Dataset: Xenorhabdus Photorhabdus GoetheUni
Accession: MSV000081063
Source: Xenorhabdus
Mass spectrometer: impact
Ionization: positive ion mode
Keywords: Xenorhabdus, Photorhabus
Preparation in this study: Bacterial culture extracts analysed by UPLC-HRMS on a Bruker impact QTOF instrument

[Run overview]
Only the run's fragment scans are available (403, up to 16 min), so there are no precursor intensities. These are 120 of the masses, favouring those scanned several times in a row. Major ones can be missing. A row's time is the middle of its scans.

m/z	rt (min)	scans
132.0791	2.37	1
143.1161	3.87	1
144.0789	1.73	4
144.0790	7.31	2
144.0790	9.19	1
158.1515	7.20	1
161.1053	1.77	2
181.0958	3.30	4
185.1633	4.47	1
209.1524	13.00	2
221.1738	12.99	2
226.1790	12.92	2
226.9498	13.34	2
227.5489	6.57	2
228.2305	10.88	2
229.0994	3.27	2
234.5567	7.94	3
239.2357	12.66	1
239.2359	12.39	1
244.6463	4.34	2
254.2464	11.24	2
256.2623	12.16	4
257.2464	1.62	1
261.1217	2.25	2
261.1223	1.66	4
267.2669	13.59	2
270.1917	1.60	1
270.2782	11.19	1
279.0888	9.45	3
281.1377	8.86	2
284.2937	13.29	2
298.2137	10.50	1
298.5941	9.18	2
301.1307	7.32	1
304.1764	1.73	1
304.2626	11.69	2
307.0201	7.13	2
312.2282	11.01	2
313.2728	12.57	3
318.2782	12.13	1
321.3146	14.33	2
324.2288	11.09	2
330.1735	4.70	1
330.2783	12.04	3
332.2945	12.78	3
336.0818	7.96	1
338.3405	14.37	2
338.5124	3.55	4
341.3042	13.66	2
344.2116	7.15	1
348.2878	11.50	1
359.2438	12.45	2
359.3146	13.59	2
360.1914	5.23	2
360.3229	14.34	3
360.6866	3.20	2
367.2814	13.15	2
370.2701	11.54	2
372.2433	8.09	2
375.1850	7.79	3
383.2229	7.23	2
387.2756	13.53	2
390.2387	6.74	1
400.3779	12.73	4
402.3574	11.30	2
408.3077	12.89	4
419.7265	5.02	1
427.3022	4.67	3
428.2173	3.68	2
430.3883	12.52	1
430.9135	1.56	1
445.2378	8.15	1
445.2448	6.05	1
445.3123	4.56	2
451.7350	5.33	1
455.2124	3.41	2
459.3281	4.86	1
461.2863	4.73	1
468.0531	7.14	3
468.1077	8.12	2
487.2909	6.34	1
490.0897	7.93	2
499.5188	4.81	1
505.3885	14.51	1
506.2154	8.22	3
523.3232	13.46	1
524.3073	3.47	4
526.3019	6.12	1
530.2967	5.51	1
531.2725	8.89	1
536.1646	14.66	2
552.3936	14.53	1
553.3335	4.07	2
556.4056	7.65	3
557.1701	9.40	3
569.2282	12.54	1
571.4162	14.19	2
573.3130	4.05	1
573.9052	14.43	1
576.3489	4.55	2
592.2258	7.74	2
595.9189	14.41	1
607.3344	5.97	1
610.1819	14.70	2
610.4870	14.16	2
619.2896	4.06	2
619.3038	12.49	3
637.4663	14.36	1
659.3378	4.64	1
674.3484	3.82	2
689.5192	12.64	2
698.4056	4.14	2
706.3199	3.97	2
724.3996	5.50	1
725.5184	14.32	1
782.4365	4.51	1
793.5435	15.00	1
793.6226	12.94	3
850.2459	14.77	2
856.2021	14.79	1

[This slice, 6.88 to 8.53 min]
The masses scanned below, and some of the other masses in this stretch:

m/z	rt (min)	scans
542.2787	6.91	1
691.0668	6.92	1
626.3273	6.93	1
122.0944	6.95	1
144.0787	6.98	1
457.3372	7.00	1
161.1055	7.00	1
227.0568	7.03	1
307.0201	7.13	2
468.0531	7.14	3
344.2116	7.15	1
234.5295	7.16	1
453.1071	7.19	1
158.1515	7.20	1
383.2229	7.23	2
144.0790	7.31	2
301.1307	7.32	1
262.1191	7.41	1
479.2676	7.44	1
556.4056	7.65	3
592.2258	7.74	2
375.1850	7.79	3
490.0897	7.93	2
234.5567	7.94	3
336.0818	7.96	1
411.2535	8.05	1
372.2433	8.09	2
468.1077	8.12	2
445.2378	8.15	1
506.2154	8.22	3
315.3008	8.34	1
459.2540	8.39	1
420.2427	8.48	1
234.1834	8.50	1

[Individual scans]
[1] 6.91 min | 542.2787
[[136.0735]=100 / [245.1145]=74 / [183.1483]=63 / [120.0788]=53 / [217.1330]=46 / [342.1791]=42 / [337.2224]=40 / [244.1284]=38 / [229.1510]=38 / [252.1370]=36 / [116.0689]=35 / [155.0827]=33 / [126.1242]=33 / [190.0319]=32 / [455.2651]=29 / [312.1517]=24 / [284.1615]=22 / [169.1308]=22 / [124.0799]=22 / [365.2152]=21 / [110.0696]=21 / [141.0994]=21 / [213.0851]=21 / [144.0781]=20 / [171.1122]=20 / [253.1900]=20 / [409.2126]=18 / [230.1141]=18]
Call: By mass alone: 116.0689 C5H10NO2+. Formula: undetermined. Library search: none.

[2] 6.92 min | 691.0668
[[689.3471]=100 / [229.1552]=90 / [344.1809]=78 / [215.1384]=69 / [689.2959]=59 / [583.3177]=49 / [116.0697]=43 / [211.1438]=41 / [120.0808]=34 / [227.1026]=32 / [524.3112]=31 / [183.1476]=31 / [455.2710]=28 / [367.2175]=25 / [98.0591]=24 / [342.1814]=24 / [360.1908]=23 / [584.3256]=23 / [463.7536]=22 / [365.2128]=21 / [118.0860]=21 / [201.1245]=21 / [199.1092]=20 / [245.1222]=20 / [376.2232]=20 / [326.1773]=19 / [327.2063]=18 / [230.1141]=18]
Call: By mass alone: 120.0808 C8H10N+, 118.0860 C5H12NO2+, 116.0697 C5H10NO2+. Formula: undetermined. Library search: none.

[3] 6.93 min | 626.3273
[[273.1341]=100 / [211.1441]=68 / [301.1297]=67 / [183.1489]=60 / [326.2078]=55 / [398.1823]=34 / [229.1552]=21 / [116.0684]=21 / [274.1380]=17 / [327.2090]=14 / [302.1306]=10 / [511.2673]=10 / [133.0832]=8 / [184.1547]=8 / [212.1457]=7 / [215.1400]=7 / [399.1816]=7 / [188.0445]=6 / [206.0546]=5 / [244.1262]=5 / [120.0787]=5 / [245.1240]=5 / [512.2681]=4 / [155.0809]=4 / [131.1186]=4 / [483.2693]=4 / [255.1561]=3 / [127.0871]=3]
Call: Likely formula C31H43N7O7 ([M+H]+, ion C31H44N7O7+).
Fragment ions: m/z 399.1816 C17H27N4O7+; m/z 301.1297 C20H17N2O+; m/z 229.1552 C16H21O+; m/z 215.1400 C15H19O+; m/z 206.0546 C9H8N3O3+; m/z 188.0445 C9H6N3O2+; m/z 183.1489 C10H19N2O+; m/z 120.0787 C8H10N+; m/z 116.0684 C5H10NO2+

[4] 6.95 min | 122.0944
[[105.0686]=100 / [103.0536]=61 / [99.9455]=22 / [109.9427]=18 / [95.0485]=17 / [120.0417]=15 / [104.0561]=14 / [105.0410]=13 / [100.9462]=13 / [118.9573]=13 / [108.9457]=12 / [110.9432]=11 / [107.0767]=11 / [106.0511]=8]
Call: By mass alone: 105.0686 C8H9+. Formula: undetermined. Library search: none.

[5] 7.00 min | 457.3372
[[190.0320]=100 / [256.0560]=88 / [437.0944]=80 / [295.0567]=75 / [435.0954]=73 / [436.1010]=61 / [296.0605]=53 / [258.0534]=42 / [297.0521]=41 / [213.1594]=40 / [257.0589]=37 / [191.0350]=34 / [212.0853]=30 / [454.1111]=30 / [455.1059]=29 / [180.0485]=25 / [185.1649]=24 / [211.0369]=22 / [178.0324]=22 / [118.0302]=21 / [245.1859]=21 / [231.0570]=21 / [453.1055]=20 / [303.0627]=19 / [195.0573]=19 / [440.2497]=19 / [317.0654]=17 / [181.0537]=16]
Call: The ion is C23H45N4O5+. A better scan would help confirm this. Some main peaks are unassigned, so the spectrum may be mixed.

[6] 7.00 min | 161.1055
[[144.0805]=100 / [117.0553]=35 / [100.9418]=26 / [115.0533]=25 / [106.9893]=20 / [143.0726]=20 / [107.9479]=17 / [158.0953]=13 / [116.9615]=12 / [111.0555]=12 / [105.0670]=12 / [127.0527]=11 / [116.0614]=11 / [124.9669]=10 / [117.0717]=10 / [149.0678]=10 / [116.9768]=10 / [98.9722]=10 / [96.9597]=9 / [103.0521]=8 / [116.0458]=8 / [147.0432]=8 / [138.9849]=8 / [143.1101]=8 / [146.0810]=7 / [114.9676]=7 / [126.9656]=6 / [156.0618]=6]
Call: Tentative composition C10H13N2+. Class: Indoles and derivatives.
Chance of each structure for C10H12N2 [M+H]+: Tryptamine, NCCc1c[nH]c2ccccc12 (0.07); Anatabine, C1=CCC(c2cccnc2)NC1 (0.03); something else (0.90)
Fragment ions: m/z 144.0805 C10H10N+; m/z 115.0533 C9H7+; m/z 103.0521 C8H7+

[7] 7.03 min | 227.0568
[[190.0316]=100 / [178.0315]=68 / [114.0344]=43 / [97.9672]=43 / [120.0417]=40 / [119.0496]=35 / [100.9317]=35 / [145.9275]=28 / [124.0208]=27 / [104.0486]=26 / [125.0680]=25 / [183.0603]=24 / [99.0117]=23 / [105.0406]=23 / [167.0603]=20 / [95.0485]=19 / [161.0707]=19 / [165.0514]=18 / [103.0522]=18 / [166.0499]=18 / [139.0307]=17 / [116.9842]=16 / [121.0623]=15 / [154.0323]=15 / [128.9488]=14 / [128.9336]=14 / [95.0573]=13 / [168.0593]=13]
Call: By mass alone: 104.0486 C7H6N+. Formula: undetermined. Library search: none.

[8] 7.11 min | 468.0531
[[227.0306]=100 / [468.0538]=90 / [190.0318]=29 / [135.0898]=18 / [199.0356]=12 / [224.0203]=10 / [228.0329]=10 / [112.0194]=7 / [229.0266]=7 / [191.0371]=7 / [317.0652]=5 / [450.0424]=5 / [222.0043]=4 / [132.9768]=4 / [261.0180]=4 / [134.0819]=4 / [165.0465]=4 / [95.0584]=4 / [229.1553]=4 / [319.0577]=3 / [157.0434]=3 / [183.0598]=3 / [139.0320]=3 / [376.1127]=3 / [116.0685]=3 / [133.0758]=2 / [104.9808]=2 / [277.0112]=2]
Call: Precursor ion composition C15H11FN7O10+; no structure assigned.
Fragment ions: m/z 468.0538 C15H11FN7O10+ (precursor); m/z 450.0424 C15H9FN7O9+; m/z 317.0652 C14H10FN4O4+; m/z 224.0203 C7H3FN5O3+; m/z 132.9768 C3HO6+; m/z 112.0194 C5H3FNO+

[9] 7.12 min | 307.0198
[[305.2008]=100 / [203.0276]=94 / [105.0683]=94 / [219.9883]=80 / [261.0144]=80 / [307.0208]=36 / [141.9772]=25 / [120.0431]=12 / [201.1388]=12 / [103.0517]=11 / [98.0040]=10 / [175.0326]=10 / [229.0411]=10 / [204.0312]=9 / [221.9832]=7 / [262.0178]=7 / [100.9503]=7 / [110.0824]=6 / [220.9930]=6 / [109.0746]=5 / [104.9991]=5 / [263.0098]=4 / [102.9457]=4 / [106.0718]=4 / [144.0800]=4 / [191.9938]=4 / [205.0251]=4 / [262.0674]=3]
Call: The ion is C13H11N2O3S2+.

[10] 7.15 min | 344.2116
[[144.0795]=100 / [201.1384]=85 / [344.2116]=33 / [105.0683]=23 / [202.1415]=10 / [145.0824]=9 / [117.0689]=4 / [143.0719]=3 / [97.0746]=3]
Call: Tentatively Cc1c(C)[n+](CCc2c[nH]c3ccccc23)cn1CCc1ccccc1 (C23H26N3, [M]+). Class: Indoles and derivatives.
Chance of each structure for C23H26N3 [M]+: Cc1c(C)[n+](CCc2c[nH]c3ccccc23)cn1CCc1ccccc1 (0.56); something else (0.44)
Fragment ions: m/z 344.2116 C23H26N3+ (precursor); m/z 144.0795 C10H10N+; m/z 105.0683 C8H9+

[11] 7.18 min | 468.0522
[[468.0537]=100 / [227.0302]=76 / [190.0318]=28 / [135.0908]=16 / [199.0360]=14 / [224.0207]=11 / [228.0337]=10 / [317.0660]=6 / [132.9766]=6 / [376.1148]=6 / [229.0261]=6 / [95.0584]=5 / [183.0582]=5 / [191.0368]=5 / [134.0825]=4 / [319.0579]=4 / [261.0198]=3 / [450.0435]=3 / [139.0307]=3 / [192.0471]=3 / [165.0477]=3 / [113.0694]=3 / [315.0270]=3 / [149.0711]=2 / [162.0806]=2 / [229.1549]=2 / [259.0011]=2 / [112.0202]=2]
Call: Candidate ion formulas, none certain: C18H18N3O8S2+ 0.32. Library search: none.

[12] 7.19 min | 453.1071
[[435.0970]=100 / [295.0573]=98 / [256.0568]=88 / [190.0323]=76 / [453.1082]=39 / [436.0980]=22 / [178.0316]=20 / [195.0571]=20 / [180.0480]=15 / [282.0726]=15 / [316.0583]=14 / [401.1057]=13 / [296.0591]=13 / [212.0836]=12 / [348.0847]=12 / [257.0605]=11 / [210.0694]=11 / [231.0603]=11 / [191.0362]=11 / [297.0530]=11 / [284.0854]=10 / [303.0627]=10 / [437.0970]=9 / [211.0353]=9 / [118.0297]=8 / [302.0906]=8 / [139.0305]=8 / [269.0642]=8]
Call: Level 2: Photoxenobactin D | C19H24N4O3S3 | [M+H]+ | CC1(C(N)=O)CSC(CC(O)C2CSC(C3CSC(c4ccccc4O)=N3)N2)=N1. (Organic acids and derivatives / Carboxylic acids and derivatives).
Fragment ions: m/z 453.1082 C19H25N4O3S3+ (precursor); m/z 435.0970 C19H23N4O2S3+; m/z 401.1057 C19H21N4O2S2+; m/z 316.0583 C12H18N3OS3+; m/z 303.0627 C12H19N2OS3+; m/z 284.0854 C12H18N3OS2+; m/z 269.0642 C13H17O2S2+; m/z 231.0603 C9H15N2OS2+; m/z 212.0836 C9H14N3OS+; m/z 210.0694 C6H16N3OS2+; m/z 195.0571 C9H11N2OS+; m/z 178.0316 C9H8NOS+ (*C1CSC(c2ccccc2O)=N1); m/z 139.0305 C6H7N2S+

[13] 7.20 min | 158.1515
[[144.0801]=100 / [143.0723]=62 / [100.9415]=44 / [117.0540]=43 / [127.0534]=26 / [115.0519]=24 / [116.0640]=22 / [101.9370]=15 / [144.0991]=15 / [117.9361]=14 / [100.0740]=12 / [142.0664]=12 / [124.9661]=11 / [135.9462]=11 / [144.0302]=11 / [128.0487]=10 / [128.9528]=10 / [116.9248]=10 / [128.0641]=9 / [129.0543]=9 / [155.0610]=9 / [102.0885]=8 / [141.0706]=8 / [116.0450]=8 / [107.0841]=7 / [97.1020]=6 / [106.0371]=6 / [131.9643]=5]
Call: Formula: undetermined. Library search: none.

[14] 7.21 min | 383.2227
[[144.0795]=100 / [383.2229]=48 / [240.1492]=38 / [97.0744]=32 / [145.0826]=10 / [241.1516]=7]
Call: Tentative composition C25H27N4+.
Fragment ions: m/z 383.2229 C25H27N4+ (precursor); m/z 240.1492 C15H18N3+; m/z 144.0795 C10H10N+; m/z 97.0744 C5H9N2+

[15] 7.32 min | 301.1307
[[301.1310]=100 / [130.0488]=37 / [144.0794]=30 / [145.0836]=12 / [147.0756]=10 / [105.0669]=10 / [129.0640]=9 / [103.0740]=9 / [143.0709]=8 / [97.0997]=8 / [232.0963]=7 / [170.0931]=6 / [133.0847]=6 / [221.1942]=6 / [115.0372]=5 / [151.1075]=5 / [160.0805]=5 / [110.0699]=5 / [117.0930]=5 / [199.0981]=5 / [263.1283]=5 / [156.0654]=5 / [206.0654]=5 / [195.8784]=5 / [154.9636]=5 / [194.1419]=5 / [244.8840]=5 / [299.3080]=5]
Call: Likely formula C18H18N2O ([M+Na]+, ion C18H18N2NaO+). Another ion of the same compound would help confirm this.
Fragment ions: m/z 301.1310 C18H18N2NaO+ (precursor); m/z 170.0931 C10H13NNa+; m/z 147.0756 C8H12NaO+; m/z 144.0794 C10H10N+; m/z 97.0997 C7H13+

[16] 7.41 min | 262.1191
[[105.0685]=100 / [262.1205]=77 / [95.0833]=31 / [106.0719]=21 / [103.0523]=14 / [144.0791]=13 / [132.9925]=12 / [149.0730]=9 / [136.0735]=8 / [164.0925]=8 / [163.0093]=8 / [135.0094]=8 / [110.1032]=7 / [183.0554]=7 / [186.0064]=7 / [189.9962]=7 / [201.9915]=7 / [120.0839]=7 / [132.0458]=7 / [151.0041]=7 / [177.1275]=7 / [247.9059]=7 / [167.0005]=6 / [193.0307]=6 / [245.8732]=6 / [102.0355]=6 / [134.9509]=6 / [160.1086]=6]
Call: By mass alone: 144.0791 C10H10N+. Candidate ion formulas, none certain: C13H16N3O3+ 0.08. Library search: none.

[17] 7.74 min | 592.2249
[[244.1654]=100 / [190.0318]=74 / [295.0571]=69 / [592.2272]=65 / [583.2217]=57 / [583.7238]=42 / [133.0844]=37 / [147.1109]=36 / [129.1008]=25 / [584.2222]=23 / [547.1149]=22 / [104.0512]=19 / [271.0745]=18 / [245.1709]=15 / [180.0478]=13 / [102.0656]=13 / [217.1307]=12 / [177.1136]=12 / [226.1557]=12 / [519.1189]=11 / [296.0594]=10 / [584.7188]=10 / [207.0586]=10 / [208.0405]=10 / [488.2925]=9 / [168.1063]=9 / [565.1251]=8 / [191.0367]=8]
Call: Formula: undetermined. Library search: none.

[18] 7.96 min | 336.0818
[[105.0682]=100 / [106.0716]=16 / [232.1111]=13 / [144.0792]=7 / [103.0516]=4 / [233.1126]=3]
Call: Level 4: C15H14FN3O3S | [M+H]+.
Fragment ions: m/z 232.1111 C14H15FNO+; m/z 105.0682 C8H9+

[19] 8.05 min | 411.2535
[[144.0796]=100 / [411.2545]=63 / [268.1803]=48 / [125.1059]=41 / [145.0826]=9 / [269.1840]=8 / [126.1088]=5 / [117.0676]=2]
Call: By mass alone: 144.0796 C10H10N+, 125.1059 C7H13N2+. Formula: undetermined. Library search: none.

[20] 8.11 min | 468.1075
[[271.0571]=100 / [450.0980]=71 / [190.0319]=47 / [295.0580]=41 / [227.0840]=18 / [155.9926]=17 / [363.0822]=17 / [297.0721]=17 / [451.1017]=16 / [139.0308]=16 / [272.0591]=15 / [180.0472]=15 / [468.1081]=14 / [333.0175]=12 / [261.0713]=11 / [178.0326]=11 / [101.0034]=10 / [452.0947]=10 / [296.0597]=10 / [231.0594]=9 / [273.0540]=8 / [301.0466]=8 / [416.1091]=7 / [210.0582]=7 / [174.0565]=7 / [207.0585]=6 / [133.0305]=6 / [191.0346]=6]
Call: Tentative composition C20H26N3O4S3+.
Chance of each structure for C20H25N3O4S3 [M+H]+: COC(=O)C1(C)CSC(CC(O)C2CSC(C3CSC(c4ccccc4O)=N3)N2)=N1 (in silico) (0.11); something else (0.89)
Fragment ions: m/z 468.1081 C20H26N3O4S3+ (precursor); m/z 333.0175 C15H13N2OS3+; m/z 301.0466 C12H17N2OS3+; m/z 231.0594 C9H15N2OS2+; m/z 210.0582 C7H16NO2S2+; m/z 207.0585 C7H15N2OS2+; m/z 190.0319 C7H12NOS2+; m/z 180.0472 C9H10NOS+; m/z 178.0326 C6H12NOS2+; m/z 174.0565 C7H12NO2S+; m/z 155.9926 C6H6NS2+; m/z 139.0308 C6H7N2S+; m/z 133.0305 C5H9O2S+

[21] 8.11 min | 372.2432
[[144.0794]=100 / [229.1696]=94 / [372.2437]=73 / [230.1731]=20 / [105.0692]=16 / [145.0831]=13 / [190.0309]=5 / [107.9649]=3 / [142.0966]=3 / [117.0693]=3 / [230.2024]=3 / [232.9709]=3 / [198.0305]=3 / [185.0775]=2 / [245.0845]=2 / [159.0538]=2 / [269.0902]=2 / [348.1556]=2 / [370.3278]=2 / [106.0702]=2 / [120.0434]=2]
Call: By mass alone: 144.0794 C10H10N+, 105.0692 C8H9+. Formula: undetermined. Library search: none.

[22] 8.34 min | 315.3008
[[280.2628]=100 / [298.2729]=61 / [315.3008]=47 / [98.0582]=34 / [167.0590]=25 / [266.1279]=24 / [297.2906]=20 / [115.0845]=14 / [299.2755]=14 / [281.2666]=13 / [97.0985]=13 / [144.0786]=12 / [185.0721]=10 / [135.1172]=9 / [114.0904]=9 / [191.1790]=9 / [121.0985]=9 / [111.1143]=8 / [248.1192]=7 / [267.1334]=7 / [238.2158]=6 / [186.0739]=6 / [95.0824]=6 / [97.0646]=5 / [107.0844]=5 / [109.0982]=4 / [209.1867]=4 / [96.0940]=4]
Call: Likely formula C18H38N2O2 ([M+H]+, ion C18H39N2O2+). Class: Fatty Acyls.
Chance of each structure for C18H38N2O2 [M+H]+: CCCCCCCCCCCC(O)CC(=O)NCCCCN (in silico) (0.08); something else (0.92)
Fragment ions: m/z 315.3008 C18H39N2O2+ (precursor); m/z 298.2729 C18H36NO2+; m/z 280.2628 C18H34NO+; m/z 238.2158 C15H28NO+; m/z 115.0845 C5H11N2O+; m/z 114.0904 C6H12NO+; m/z 111.1143 C8H15+; m/z 107.0844 C8H11+; m/z 98.0582 C5H8NO+; m/z 97.0646 C6H9O+

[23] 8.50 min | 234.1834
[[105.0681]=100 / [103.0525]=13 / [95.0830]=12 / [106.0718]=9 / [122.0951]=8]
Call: The ion is C15H24NO+.
Fragment ions: m/z 122.0951 C8H12N+; m/z 105.0681 C8H9+; m/z 103.0525 C8H7+

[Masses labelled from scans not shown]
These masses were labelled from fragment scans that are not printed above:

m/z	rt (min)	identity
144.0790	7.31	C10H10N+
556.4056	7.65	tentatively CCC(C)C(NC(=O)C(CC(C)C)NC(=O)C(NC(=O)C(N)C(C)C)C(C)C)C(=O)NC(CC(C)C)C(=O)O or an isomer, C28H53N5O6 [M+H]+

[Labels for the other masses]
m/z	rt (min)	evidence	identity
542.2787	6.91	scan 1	no label
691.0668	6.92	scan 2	no label
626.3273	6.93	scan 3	probably C31H43N7O7 [M+H]+
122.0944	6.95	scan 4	no label
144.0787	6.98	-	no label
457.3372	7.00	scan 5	probably C23H45N4O5+ (the spectrum may be mixed)
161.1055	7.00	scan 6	tentatively C10H13N2+
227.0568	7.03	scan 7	no label
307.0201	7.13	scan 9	probably C13H11N2O3S2+
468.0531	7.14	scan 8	C15H11FN7O10+
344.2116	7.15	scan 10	tentatively Cc1c(C)[n+](CCc2c[nH]c3ccccc23)cn1CCc1ccccc1, C23H26N3 [M]+
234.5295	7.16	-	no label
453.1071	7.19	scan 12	putatively Photoxenobactin D, C19H24N4O3S3 [M+H]+
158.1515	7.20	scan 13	no label
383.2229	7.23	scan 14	tentatively C25H27N4+
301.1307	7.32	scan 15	probably C18H18N2O [M+Na]+
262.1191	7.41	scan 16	no label
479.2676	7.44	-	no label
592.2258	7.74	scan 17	no label
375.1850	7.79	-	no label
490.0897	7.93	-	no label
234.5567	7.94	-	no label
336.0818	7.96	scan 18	probably C15H14FN3O3S [M+H]+
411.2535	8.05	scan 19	no label
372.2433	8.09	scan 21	no label
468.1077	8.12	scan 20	tentatively C20H26N3O4S3+
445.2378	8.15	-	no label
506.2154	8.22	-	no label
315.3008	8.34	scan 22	probably C18H38N2O2 [M+H]+
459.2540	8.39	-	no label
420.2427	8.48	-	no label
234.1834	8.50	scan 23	C15H24NO+